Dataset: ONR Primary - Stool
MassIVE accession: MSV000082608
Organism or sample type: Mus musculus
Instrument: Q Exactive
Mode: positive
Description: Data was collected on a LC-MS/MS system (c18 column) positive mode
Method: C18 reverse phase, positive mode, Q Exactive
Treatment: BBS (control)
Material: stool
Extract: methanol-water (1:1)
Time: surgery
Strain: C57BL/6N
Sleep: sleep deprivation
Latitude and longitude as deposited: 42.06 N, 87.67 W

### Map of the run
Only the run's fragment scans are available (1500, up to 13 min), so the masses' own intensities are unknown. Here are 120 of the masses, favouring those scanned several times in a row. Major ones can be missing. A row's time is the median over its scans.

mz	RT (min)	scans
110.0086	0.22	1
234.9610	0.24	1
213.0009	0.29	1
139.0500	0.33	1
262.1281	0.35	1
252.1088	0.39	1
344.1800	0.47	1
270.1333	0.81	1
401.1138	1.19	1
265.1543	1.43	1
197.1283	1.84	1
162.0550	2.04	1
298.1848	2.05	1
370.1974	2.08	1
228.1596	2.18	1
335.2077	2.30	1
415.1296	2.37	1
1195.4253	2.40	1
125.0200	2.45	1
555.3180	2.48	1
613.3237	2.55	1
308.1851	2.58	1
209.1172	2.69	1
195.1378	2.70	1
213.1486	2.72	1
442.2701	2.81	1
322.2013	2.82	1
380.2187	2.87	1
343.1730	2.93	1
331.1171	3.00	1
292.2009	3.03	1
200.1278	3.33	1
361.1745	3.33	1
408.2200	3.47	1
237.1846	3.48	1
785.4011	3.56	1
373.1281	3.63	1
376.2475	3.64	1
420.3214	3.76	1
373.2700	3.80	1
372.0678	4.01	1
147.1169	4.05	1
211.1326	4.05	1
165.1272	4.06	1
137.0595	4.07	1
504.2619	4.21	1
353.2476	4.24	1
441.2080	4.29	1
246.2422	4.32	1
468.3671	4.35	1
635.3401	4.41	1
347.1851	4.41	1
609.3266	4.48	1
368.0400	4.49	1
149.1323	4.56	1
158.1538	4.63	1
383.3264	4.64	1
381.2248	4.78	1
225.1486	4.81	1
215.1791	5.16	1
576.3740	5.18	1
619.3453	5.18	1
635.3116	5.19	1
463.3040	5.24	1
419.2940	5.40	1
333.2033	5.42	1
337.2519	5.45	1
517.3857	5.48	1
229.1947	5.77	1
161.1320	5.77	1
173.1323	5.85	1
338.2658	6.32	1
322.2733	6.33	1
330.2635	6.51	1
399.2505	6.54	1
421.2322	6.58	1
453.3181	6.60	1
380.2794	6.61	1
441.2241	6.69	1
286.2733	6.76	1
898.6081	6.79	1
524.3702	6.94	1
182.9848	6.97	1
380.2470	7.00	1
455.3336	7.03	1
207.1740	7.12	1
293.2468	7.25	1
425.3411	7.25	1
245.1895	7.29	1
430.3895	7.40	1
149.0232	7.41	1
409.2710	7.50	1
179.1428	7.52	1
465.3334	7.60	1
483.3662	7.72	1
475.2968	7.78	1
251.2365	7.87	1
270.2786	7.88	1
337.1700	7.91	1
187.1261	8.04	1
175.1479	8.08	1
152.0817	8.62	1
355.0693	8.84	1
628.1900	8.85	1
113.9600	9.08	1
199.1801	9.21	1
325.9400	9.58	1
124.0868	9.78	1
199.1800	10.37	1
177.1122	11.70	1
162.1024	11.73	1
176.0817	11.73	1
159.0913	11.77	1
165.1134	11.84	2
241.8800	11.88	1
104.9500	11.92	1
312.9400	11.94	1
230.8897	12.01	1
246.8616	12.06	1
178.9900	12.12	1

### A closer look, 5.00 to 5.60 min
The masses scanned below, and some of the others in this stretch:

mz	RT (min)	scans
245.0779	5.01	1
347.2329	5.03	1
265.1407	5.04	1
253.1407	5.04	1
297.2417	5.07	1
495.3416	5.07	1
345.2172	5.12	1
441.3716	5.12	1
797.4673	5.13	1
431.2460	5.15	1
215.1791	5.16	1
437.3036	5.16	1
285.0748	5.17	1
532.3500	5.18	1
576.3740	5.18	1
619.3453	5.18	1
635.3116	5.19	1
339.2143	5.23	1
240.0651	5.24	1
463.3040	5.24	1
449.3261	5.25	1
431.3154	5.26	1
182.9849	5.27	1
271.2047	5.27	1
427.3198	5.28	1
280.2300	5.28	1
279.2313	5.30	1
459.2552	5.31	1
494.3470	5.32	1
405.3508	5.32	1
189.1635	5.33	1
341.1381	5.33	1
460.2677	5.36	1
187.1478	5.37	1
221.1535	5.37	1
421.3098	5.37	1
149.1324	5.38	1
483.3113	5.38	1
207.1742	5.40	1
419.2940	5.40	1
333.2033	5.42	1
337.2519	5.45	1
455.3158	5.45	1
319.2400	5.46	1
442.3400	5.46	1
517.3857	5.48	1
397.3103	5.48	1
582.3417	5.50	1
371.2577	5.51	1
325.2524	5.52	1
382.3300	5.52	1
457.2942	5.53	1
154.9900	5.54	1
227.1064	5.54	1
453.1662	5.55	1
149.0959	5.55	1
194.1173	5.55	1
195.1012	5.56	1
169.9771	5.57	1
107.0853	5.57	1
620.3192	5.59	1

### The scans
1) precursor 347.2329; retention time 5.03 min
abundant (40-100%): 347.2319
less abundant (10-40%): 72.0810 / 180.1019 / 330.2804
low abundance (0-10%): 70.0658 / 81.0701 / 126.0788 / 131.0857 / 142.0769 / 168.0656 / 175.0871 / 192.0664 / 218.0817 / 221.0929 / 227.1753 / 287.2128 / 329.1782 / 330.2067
Ion formula probably C20H31N2O3+. Estimated probability 0.63.
Fragment ions: 347.2319 C20H31N2O3+ precursor; 330.2067 C20H28NO3+; 227.1753 C12H23N2O2+; 218.0817 C12H12NO3+; 180.1019 C10H14NO2+; 175.0871 C10H11N2O+; 168.0656 C8H10NO3+; 131.0857 C10H11+; 81.0701 C6H9+; 72.0810 C4H10N+; 70.0658 C4H8N+

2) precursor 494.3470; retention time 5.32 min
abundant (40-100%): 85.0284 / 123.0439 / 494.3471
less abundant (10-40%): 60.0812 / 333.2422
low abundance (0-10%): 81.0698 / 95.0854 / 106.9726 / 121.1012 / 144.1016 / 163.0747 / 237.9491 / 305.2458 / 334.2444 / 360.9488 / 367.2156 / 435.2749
Lipid: CAR 21:4;O2 (C28H47NO6, [M+H]+).
Fragment ions: 494.3471 C28H48NO6+ precursor; 333.2422 C21H33O3+; 123.0439 C7H7O2+; 85.0284 C4H5O2+; 60.0812 C3H10N+

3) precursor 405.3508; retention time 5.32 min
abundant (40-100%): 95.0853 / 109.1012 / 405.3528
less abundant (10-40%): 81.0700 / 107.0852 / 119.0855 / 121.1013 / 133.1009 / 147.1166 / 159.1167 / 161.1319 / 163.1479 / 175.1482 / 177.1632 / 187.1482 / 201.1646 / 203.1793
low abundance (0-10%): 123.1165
Composition C30H45+; not identified further. Estimated probability 0.98.
Fragment ions: 405.3528 C30H45+ precursor; 203.1793 C15H23+; 187.1482 C14H19+; 177.1632 C13H21+; 175.1482 C13H19+; 163.1479 C12H19+; 161.1319 C12H17+; 159.1167 C12H15+; 147.1166 C11H15+; 133.1009 C10H13+; 123.1165 C9H15+; 121.1013 C9H13+; 119.0855 C9H11+; 109.1012 C8H13+; 107.0852 C8H11+; 95.0853 C7H11+; 81.0700 C6H9+

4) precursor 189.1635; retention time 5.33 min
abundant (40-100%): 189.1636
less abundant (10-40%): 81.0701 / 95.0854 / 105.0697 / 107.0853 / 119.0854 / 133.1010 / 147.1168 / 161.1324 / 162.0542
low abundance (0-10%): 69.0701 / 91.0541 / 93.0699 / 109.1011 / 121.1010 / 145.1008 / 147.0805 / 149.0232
Composition C14H21+; not identified further. Estimated probability 1.00.
Fragment ions: 189.1636 C14H21+ precursor; 161.1324 C12H17+; 147.1168 C11H15+; 145.1008 C11H13+; 133.1010 C10H13+; 121.1010 C9H13+; 119.0854 C9H11+; 109.1011 C8H13+; 107.0853 C8H11+; 105.0697 C8H9+; 95.0854 C7H11+; 93.0699 C7H9+; 91.0541 C7H7+; 81.0701 C6H9+; 69.0701 C5H9+

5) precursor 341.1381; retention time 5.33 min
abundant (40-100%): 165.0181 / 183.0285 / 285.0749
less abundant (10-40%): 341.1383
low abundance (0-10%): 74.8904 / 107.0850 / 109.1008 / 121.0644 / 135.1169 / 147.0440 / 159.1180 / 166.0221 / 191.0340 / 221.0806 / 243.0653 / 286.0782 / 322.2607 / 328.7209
Tentative: 8-Prenylnaringenin (C20H20O5, [M+H]+), CC(C)=CCc1c(O)cc(O)c2c1OC(c1ccc(O)cc1)CC2=O, or a close isomer. The isomer 6-Prenylnaringenin (CC(C)=CCc1c(O)cc2c(c1O)C(=O)CC(c1ccc(O)cc1)O2) fits about as well.
Fragment ions: 341.1383 C20H21O5+ precursor; 285.0749 C16H13O5+; 243.0653 C14H11O4+; 221.0806 C12H13O4+; 191.0340 C10H7O4+; 183.0285 C8H7O5+; 165.0181 C8H5O4+; 147.0440 C9H7O2+; 121.0644 C8H9O+

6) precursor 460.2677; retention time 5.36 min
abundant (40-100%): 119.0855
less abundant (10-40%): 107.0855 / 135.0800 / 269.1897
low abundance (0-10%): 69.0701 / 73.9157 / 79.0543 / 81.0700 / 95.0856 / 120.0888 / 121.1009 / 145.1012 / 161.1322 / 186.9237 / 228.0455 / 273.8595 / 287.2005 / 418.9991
Ion formula probably C26H38NO6+. Estimated probability 0.72.
Fragment ions: 287.2005 C19H27O2+; 269.1897 C19H25O+; 145.1012 C11H13+; 135.0800 C9H11O+; 121.1009 C9H13+; 119.0855 C9H11+; 107.0855 C8H11+; 95.0856 C7H11+; 81.0700 C6H9+; 79.0543 C6H7+

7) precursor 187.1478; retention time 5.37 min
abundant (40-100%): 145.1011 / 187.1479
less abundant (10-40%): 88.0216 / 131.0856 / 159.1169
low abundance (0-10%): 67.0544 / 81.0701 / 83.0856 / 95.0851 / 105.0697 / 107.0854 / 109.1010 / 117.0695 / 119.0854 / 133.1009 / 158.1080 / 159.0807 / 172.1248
Composition C14H19+; not identified further. Estimated probability 1.00.
Fragment ions: 187.1479 C14H19+ precursor; 172.1248 C13H16+•; 159.1169 C12H15+; 145.1011 C11H13+; 131.0856 C10H11+; 119.0854 C9H11+; 105.0697 C8H9+; 81.0701 C6H9+

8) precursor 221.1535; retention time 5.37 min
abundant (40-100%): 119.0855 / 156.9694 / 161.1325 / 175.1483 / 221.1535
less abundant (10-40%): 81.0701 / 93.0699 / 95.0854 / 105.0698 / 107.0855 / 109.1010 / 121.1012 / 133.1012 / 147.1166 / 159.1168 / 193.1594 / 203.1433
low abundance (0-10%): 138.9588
Composition C14H21O2+; not identified further. Estimated probability 1.00.
Fragment ions: 221.1535 C14H21O2+ precursor; 203.1433 C14H19O+; 193.1594 C13H21O+; 175.1483 C13H19+; 161.1325 C12H17+; 159.1168 C12H15+; 147.1166 C11H15+; 133.1012 C10H13+; 121.1012 C9H13+; 119.0855 C9H11+; 109.1010 C8H13+; 107.0855 C8H11+; 105.0698 C8H9+; 95.0854 C7H11+; 93.0699 C7H9+; 81.0701 C6H9+

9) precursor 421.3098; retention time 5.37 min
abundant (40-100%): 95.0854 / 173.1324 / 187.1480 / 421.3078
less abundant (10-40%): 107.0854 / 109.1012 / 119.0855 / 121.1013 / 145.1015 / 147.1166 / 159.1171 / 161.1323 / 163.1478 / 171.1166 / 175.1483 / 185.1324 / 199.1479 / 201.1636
Composition C29H41O2+; not identified further. Estimated probability 0.99.
Fragment ions: 421.3078 C29H41O2+ precursor; 201.1636 C15H21+; 199.1479 C15H19+; 187.1480 C14H19+; 185.1324 C14H17+; 175.1483 C13H19+; 173.1324 C13H17+; 171.1166 C13H15+; 163.1478 C12H19+; 161.1323 C12H17+; 159.1171 C12H15+; 147.1166 C11H15+; 145.1015 C11H13+; 121.1013 C9H13+; 119.0855 C9H11+; 109.1012 C8H13+; 107.0854 C8H11+; 95.0854 C7H11+

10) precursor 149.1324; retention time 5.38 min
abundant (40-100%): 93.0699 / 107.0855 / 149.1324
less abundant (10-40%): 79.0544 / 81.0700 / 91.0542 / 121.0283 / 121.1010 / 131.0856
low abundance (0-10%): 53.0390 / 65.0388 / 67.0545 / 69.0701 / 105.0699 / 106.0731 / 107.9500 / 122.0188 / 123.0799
Composition C11H17+; not identified further. Possibly formed in the source. Estimated probability 1.00.
Fragment ions: 149.1324 C11H17+ precursor; 121.1010 C9H13+; 107.0855 C8H11+; 105.0699 C8H9+; 93.0699 C7H9+; 91.0542 C7H7+; 81.0700 C6H9+; 79.0544 C6H7+; 69.0701 C5H9+; 67.0545 C5H7+; 65.0388 C5H5+; 53.0390 C4H5+

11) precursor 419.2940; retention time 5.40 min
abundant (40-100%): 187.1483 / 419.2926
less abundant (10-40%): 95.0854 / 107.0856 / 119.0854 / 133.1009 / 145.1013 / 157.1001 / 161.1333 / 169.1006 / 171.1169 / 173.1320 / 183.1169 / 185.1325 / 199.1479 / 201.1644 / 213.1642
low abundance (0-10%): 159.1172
Composition C29H39O2+; not identified further. Estimated probability 0.91.
Fragment ions: 419.2926 C29H39O2+ precursor; 213.1642 C16H21+; 201.1644 C15H21+; 199.1479 C15H19+; 187.1483 C14H19+; 185.1325 C14H17+; 183.1169 C14H15+; 173.1320 C13H17+; 171.1169 C13H15+; 169.1006 C13H13+; 161.1333 C12H17+; 159.1172 C12H15+; 157.1001 C12H13+; 145.1013 C11H13+; 133.1009 C10H13+; 119.0854 C9H11+; 107.0856 C8H11+; 95.0854 C7H11+

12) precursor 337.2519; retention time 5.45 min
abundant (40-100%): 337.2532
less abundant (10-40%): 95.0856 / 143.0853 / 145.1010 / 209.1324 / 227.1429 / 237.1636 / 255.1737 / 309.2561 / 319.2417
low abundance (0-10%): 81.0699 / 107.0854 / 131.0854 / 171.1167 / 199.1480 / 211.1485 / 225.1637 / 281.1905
Composition C24H33O+; not identified further. Estimated probability 0.90.
Fragment ions: 337.2532 C24H33O+ precursor; 319.2417 C24H31+; 309.2561 C23H33+; 281.1905 C20H25O+; 255.1737 C18H23O+; 237.1636 C18H21+; 227.1429 C16H19O+; 225.1637 C17H21+; 211.1485 C16H19+; 209.1324 C16H17+; 199.1480 C15H19+; 171.1167 C13H15+; 145.1010 C11H13+; 143.0853 C11H11+; 131.0854 C10H11+; 107.0854 C8H11+; 95.0856 C7H11+; 81.0699 C6H9+

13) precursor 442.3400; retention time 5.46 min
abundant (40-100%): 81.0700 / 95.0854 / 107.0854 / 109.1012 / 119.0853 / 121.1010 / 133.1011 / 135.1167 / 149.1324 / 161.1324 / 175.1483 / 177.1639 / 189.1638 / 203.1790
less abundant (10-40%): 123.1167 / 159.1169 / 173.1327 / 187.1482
Ion formula probably C29H45O3+. The selected precursor is its M+1 isotope peak. Estimated probability 0.82.

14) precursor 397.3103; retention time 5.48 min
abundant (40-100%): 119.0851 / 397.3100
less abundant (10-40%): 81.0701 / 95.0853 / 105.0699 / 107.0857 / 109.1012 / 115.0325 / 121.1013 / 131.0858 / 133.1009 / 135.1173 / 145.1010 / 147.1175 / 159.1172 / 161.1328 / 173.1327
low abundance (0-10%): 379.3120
Composition C27H41O2+; not identified further. Estimated probability 1.00.
Fragment ions: 397.3100 C27H41O2+ precursor; 173.1327 C13H17+; 161.1328 C12H17+; 159.1172 C12H15+; 147.1175 C11H15+; 145.1010 C11H13+; 135.1173 C10H15+; 133.1009 C10H13+; 131.0858 C10H11+; 121.1013 C9H13+; 119.0851 C9H11+; 109.1012 C8H13+; 107.0857 C8H11+; 105.0699 C8H9+; 95.0853 C7H11+; 81.0701 C6H9+

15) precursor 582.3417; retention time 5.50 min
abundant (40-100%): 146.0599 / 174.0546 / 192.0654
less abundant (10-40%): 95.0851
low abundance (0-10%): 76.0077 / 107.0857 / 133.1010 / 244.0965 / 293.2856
Composition C34H48NO7+; not identified further. Estimated probability 0.98. Class: Steroids and steroid derivatives.
Fragment ions: 244.0965 C14H14NO3+; 192.0654 C10H10NO3+; 174.0546 C10H8NO2+; 146.0599 C9H8NO+; 133.1010 C10H13+; 107.0857 C8H11+; 95.0851 C7H11+

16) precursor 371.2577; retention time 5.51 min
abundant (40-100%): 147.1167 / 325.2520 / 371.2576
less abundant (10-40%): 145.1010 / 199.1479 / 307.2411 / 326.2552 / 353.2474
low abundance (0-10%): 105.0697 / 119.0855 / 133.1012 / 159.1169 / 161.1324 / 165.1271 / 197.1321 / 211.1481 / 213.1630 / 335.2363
Composition C24H35O3+; not identified further. Estimated probability 1.00.
Fragment ions: 371.2576 C24H35O3+ precursor; 353.2474 C24H33O2+; 335.2363 C24H31O+; 325.2520 C23H33O+; 307.2411 C23H31+; 213.1630 C16H21+; 211.1481 C16H19+; 199.1479 C15H19+; 197.1321 C15H17+; 165.1271 C11H17O+; 161.1324 C12H17+; 159.1169 C12H15+; 147.1167 C11H15+; 145.1010 C11H13+; 133.1012 C10H13+; 119.0855 C9H11+; 105.0697 C8H9+

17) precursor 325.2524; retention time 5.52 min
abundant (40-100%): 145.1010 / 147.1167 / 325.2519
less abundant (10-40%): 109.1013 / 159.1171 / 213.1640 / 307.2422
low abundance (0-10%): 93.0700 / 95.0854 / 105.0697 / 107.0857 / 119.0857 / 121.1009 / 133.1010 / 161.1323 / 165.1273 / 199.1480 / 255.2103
Composition C23H33O+; not identified further. Estimated probability 0.99.
Fragment ions: 325.2519 C23H33O+ precursor; 307.2422 C23H31+; 255.2103 C19H27+; 213.1640 C16H21+; 199.1480 C15H19+; 165.1273 C11H17O+; 161.1323 C12H17+; 159.1171 C12H15+; 147.1167 C11H15+; 145.1010 C11H13+; 133.1010 C10H13+; 121.1009 C9H13+; 119.0857 C9H11+; 109.1013 C8H13+; 107.0857 C8H11+; 105.0697 C8H9+; 95.0854 C7H11+; 93.0700 C7H9+

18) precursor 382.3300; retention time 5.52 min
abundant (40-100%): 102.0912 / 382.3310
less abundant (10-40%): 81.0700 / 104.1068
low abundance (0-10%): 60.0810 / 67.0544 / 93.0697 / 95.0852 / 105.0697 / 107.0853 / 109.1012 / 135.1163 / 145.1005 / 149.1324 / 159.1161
Composition C23H44NO3+; not identified further. Estimated probability 1.00. Class: Fatty Acyls.
Fragment ions: 382.3310 C23H44NO3+ precursor; 159.1161 C12H15+; 135.1163 C10H15+; 107.0853 C8H11+; 105.0697 C8H9+; 104.1068 C5H14NO+; 102.0912 C5H12NO+; 95.0852 C7H11+; 81.0700 C6H9+; 67.0544 C5H7+; 60.0810 C3H10N+

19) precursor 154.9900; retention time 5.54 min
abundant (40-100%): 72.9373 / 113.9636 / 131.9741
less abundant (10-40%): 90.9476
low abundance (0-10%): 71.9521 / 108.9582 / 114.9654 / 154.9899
Reads as inorganic or metal-containing ion. Estimated probability 0.80.

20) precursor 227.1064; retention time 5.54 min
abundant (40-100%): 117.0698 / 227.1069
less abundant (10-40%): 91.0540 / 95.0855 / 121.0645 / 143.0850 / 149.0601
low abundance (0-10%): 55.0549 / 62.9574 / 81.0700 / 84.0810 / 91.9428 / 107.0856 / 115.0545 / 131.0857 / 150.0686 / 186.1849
Precursor ion composition C15H15O2+; no structure assigned.
Fragment ions: 227.1069 C15H15O2+ precursor; 149.0601 C9H9O2+; 143.0850 C11H11+; 131.0857 C10H11+; 121.0645 C8H9O+; 117.0698 C9H9+; 115.0545 C9H7+; 107.0856 C8H11+; 95.0855 C7H11+; 91.0540 C7H7+; 81.0700 C6H9+; 55.0549 C4H7+

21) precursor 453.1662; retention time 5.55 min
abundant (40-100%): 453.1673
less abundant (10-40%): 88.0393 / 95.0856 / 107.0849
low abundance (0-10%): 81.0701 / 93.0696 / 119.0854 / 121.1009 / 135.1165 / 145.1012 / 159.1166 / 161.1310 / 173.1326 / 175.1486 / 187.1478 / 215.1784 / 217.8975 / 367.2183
Ion formula probably C24H30KO6+. A better scan would help confirm this. Estimated probability 0.81.
Fragment ions: 453.1673 C24H30KO6+ precursor; 215.1784 C16H23+; 187.1478 C14H19+; 175.1486 C13H19+; 173.1326 C13H17+; 159.1166 C12H15+; 145.1012 C11H13+; 135.1165 C10H15+; 121.1009 C9H13+; 119.0854 C9H11+; 107.0849 C8H11+; 95.0856 C7H11+; 93.0696 C7H9+; 81.0701 C6H9+

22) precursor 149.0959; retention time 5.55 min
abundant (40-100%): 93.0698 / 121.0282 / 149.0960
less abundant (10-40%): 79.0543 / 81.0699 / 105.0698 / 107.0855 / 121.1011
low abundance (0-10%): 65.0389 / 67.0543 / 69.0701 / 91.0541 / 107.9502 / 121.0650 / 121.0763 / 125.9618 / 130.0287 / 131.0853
Composition C10H13O+; not identified further. Estimated probability 1.00.
Structure candidates for C10H14O2 [M+H-H2O]+, most likely first: Perillic acid, C=C(C)C1CC=C(C(=O)O)CC1: 28%; not listed: 72%
Fragment ions: 149.0960 C10H13O+ precursor; 121.1011 C9H13+; 107.0855 C8H11+; 105.0698 C8H9+; 93.0698 C7H9+; 81.0699 C6H9+; 79.0543 C6H7+; 65.0389 C5H5+

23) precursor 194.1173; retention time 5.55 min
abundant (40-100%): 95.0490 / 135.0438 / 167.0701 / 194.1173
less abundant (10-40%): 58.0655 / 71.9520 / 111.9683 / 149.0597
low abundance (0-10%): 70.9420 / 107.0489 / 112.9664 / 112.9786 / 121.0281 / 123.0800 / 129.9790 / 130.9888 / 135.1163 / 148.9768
C11H16NO2+; most likely C11H15NO2 as [M+H]+. No structure assigned. Estimated probability 0.71.
Fragment ions: 194.1173 C11H16NO2+ precursor; 149.0597 C9H9O2+; 135.0438 C8H7O2+; 123.0800 C8H11O+; 121.0281 C7H5O2+; 107.0489 C7H7O+; 95.0490 C6H7O+; 58.0655 C3H8N+

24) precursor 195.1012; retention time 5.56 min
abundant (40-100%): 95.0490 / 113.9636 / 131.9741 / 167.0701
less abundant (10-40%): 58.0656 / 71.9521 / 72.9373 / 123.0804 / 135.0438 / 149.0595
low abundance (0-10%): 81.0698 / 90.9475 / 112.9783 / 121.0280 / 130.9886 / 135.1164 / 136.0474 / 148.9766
C11H15O3+; most likely C11H14O3 as [M+H]+. No structure assigned. Estimated probability 0.80. Class: Benzene and substituted derivatives.
Structure candidates for C11H14O3 [M+H]+, most likely first: Ethyl 4-ethoxybenzoate, CCOC(=O)c1ccc(OCC)cc1: 44%; not listed: 56%
Fragment ions: 167.0701 C9H11O3+; 149.0595 C9H9O2+; 135.0438 C8H7O2+; 123.0804 C8H11O+; 121.0280 C7H5O2+; 95.0490 C6H7O+; 81.0698 C6H9+

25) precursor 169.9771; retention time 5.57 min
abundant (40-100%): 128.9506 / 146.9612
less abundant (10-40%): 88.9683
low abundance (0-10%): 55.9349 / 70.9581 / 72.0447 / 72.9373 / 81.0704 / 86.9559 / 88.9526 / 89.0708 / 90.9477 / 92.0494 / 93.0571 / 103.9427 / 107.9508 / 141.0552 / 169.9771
Reads as inorganic or metal-containing ion. Estimated probability 0.80.

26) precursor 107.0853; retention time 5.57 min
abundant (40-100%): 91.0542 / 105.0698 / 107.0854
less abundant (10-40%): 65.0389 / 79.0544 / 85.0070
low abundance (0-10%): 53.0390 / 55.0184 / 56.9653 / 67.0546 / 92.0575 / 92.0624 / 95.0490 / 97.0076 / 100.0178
Composition C8H11+; not identified further. Estimated probability 1.00.
Fragment ions: 107.0854 C8H11+ precursor; 91.0542 C7H7+; 79.0544 C6H7+; 67.0546 C5H7+; 65.0389 C5H5+

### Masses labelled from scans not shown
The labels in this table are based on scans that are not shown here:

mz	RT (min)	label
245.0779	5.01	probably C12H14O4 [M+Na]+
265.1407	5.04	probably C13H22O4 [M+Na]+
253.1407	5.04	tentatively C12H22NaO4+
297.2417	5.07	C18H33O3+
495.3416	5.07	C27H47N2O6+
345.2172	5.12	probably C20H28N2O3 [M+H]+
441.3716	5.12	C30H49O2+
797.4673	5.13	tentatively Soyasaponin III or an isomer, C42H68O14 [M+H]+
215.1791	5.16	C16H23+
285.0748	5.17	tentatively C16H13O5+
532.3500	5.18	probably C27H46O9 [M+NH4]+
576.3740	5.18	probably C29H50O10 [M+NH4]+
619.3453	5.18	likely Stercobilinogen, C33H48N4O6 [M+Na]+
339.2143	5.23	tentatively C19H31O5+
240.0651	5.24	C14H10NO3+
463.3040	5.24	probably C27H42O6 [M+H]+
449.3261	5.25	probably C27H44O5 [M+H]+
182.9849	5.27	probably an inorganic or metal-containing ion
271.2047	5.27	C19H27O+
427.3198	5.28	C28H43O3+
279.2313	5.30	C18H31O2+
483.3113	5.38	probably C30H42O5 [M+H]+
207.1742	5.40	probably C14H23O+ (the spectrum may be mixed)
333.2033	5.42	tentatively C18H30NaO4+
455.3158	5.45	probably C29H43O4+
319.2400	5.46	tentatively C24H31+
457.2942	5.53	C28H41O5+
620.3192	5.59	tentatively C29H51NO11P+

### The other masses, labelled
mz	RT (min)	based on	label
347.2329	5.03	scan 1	tentatively C20H31N2O3+
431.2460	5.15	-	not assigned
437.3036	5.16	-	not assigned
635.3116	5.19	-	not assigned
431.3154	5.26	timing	probably [M+H-H2O]+ of the molecule that gives 449.3261 (C27H44O5)
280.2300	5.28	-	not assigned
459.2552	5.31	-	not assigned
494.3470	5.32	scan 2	CAR 21:4;O2, C28H47NO6 [M+H]+
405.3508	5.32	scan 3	C30H45+
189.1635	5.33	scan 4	C14H21+
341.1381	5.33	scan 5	tentatively 8-Prenylnaringenin or an isomer, C20H20O5 [M+H]+
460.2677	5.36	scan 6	tentatively C26H38NO6+
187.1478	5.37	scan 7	C14H19+
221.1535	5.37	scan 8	C14H21O2+
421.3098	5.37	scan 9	C29H41O2+
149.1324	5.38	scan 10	C11H17+
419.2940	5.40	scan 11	C29H39O2+
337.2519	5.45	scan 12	C24H33O+
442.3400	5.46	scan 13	perhaps an isotope peak of C29H45O3+
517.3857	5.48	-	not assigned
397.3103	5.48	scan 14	C27H41O2+
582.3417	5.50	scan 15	C34H48NO7+
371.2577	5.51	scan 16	C24H35O3+
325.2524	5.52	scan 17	C23H33O+
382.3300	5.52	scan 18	C23H44NO3+
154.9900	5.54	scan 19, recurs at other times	probably an inorganic or metal-containing ion (perhaps background, or a peak's tail)
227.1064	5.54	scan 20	C15H15O2+
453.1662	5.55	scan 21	tentatively C24H30KO6+
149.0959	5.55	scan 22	C10H13O+
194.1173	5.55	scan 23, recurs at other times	probably C11H15NO2 [M+H]+ (perhaps background, or a peak's tail)
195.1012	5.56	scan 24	probably C11H14O3 [M+H]+
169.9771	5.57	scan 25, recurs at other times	probably an inorganic or metal-containing ion (perhaps background, or a peak's tail)
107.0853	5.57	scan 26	C8H11+

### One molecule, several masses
- At 5.25 min, 2 masses probably come from one molecule, C27H44O5: 449.3261 [M+H]+ and 431.3154 [M+H-H2O]+.